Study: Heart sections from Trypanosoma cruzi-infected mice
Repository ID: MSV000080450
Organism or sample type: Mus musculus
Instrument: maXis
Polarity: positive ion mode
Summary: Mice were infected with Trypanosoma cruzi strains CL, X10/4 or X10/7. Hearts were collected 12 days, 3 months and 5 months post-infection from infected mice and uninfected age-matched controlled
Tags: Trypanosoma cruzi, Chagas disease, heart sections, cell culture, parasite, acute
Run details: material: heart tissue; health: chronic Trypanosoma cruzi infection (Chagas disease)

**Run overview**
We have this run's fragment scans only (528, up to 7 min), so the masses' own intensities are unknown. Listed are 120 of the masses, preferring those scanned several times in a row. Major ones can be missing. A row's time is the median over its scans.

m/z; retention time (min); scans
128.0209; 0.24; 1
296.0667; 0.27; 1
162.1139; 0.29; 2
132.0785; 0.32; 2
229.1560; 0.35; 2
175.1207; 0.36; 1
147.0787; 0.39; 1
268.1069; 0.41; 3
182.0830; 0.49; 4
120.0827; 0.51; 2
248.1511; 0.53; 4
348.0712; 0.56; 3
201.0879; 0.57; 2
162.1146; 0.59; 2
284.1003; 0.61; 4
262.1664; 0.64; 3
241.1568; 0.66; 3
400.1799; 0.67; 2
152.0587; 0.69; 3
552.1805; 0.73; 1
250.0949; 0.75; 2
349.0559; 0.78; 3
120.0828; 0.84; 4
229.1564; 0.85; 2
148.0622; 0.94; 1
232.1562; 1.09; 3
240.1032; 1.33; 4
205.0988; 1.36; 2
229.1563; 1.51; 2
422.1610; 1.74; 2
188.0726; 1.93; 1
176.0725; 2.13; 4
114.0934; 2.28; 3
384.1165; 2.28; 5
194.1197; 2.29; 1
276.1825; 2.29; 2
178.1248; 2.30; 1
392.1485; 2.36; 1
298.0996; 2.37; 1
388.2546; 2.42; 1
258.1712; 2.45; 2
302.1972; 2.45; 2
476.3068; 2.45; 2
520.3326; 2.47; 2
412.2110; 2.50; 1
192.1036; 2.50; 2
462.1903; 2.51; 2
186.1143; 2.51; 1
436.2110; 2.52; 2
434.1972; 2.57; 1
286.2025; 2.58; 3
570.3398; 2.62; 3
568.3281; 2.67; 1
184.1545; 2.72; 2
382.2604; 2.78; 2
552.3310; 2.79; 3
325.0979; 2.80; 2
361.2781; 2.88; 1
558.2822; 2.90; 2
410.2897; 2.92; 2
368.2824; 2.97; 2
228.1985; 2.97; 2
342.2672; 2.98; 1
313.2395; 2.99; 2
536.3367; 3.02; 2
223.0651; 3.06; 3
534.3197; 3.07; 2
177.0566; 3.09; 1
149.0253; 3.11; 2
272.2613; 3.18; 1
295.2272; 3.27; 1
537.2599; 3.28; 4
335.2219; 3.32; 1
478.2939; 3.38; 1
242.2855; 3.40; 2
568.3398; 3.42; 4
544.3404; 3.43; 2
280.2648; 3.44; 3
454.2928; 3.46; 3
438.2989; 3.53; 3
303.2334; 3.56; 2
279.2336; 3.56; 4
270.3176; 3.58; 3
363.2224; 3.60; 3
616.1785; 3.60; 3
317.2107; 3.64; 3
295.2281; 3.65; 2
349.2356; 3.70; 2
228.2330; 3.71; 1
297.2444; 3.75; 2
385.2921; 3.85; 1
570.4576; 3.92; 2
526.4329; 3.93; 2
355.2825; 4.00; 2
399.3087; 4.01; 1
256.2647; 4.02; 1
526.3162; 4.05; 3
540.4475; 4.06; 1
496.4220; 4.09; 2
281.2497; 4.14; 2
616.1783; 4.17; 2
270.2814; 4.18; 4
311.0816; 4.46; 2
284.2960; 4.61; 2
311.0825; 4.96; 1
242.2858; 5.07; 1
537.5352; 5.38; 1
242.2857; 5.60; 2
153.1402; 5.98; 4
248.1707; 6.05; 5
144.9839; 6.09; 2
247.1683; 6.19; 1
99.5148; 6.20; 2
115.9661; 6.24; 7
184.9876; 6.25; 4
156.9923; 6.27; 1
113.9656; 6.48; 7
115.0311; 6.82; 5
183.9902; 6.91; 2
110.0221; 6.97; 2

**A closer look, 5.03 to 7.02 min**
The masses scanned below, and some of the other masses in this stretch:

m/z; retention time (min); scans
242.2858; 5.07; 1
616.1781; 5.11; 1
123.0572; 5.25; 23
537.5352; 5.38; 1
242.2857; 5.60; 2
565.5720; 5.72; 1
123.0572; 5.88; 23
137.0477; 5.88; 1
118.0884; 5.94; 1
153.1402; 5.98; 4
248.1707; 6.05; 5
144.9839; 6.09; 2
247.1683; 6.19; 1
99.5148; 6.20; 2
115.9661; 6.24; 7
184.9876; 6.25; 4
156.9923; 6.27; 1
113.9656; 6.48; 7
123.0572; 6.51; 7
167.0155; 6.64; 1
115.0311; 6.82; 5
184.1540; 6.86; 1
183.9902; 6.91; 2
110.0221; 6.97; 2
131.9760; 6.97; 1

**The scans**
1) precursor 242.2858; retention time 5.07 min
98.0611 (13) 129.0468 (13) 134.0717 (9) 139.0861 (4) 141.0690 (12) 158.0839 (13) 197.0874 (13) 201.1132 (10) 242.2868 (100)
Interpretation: Best ion formula, uncertain: C16H36N+. This scan alone may not settle the call.

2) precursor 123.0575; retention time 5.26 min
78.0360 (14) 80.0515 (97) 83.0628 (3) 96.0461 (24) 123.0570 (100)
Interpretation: Precursor loses HCN to 96.0461, HNCO to 80.0515, CH3NO to 78.0360. Fragments with one fitting formula: 96.0461 C5H6NO+.

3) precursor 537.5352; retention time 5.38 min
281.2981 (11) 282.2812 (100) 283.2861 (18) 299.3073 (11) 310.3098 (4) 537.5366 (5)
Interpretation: Tentatively N-[2-(hexadecanoylamino)ethyl]hexadecanamide, CCCCCCCCCCCCCCCC(=O)NCCNC(=O)CCCCCCCCCCCCCCC or a related isomer (C34H68N2O2, [M+H]+). Likely class: Fatty Acyls.
Peaks: 537.5366 = C34H69N2O2+ (precursor); 310.3098 = C20H40NO+; 299.3073 = C18H39N2O+; 282.2812 = C18H36NO+; 281.2981 = C18H37N2+

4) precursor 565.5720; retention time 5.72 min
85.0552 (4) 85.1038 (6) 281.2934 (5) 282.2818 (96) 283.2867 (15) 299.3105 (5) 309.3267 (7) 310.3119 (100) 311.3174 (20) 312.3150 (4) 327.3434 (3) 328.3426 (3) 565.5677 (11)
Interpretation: [M+H]+ of C36H72N2O2; probably N-[2-(hexadecanoylamino)ethyl]octadecanamide, CCCCCCCCCCCCCCCCCC(=O)NCCNC(=O)CCCCCCCCCCCCCCC or a near isomer.
Peaks: 565.5677 = C36H73N2O2+ (precursor); 310.3119 = C20H40NO+; 309.3267 = C20H41N2+; 282.2818 = C18H36NO+; 281.2934 = C18H37N2+

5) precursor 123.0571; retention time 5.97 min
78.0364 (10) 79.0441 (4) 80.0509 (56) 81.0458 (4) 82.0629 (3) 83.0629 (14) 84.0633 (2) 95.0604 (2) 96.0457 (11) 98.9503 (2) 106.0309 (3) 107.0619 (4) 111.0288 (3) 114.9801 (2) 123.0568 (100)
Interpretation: Precursor loses HCN to 96.0457, HNCO to 80.0509, CH3NO to 78.0364. Fragments with one fitting formula: 96.0457 C5H6NO+, 81.0458 C4H5N2+, 80.0509 C5H6N+.

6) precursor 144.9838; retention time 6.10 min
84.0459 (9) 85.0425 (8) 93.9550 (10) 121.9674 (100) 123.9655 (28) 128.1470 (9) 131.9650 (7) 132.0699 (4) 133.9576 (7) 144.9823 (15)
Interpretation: Best ion formula, uncertain: C5H2N2NaS+. Much of the strong signal is not assigned to this ion.

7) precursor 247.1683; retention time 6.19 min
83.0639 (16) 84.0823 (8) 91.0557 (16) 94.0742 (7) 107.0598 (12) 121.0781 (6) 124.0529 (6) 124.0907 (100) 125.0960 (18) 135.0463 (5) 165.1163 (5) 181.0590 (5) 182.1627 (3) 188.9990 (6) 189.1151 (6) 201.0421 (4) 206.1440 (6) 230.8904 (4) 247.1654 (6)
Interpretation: Composition C12H19N6+; not identified further. This scan alone may not settle the call. Much of the strong signal is not assigned to this ion.

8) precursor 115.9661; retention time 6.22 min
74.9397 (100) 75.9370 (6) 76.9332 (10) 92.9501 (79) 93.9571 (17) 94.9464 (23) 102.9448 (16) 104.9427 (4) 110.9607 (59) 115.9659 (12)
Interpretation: Likely inorganic or metal-containing ion.

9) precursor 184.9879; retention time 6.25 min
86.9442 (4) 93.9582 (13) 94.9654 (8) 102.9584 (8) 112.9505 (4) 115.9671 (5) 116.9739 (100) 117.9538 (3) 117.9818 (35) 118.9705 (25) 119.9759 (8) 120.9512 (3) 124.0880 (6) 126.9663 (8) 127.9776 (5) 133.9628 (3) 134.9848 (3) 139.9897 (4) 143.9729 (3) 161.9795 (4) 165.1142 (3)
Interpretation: Likely inorganic or metal-containing ion.

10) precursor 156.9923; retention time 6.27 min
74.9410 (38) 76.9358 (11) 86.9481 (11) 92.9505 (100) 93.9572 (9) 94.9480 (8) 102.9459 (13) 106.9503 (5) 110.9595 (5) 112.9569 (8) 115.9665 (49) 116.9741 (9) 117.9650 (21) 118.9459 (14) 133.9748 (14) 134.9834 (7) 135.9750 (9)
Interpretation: Likely inorganic or metal-containing ion.

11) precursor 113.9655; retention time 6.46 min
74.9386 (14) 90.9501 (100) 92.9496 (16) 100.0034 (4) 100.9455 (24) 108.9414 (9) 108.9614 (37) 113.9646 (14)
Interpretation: Likely inorganic or metal-containing ion. This scan alone may not settle the call.

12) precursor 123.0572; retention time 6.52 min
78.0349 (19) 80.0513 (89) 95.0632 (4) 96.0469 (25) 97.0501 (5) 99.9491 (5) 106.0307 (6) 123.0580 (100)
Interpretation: Precursor loses HCN to 96.0469, HNCO to 80.0513, CH3NO to 78.0349.

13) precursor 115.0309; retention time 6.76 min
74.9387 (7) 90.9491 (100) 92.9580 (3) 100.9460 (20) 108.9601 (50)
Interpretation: Likely inorganic or metal-containing ion.

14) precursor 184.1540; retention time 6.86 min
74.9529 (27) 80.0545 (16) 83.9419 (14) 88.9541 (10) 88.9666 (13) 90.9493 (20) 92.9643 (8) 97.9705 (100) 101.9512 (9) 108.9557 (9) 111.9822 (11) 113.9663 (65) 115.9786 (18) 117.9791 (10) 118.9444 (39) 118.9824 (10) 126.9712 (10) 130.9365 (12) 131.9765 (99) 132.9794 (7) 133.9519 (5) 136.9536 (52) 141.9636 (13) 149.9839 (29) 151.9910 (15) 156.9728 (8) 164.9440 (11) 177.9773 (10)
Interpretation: Likely inorganic or metal-containing ion.

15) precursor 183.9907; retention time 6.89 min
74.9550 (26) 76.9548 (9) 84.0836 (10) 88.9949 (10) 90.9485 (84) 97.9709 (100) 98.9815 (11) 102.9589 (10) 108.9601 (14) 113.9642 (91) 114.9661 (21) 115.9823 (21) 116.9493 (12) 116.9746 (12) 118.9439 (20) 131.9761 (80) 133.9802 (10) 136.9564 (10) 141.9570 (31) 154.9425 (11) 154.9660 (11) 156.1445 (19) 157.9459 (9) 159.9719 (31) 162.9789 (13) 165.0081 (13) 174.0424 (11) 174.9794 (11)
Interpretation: Likely inorganic or metal-containing ion.

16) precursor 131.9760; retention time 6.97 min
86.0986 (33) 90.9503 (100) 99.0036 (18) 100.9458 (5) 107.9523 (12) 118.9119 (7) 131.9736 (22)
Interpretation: Likely inorganic or metal-containing ion.

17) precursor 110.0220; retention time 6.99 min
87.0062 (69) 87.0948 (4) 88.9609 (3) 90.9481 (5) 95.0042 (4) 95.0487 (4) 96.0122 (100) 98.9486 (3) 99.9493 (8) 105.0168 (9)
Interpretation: No annotation.

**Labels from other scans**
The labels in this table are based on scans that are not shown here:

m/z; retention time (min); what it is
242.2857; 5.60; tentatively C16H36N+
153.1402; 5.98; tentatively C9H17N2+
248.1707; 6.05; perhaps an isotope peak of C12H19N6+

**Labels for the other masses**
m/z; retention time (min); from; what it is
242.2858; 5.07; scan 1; tentatively C16H36N+
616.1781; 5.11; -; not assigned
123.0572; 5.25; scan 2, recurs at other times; not assigned (perhaps background, or a peak's tail)
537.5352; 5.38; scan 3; tentatively N-[2-(hexadecanoylamino)ethyl]hexadecanamide or an isomer, C34H68N2O2 [M+H]+, usually a lab contaminant
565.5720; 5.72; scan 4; likely N-[2-(hexadecanoylamino)ethyl]octadecanamide or an isomer, C36H72N2O2 [M+H]+, usually a lab contaminant
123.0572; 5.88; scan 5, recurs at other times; not assigned (perhaps background, or a peak's tail)
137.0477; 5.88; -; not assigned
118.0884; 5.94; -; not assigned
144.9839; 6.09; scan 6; tentatively C5H2N2NaS+ (the spectrum may be mixed)
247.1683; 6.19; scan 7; probably C12H19N6+ (the spectrum may be mixed)
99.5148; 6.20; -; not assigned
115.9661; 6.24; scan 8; probably an inorganic or metal-containing ion
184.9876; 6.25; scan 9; probably an inorganic or metal-containing ion
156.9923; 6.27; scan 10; probably an inorganic or metal-containing ion
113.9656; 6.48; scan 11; probably an inorganic or metal-containing ion
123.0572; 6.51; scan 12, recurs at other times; not assigned (perhaps background, or a peak's tail)
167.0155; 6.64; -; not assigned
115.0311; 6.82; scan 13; probably an inorganic or metal-containing ion
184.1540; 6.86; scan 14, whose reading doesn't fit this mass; not assigned
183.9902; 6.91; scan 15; probably an inorganic or metal-containing ion
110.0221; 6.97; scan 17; not assigned
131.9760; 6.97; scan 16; probably an inorganic or metal-containing ion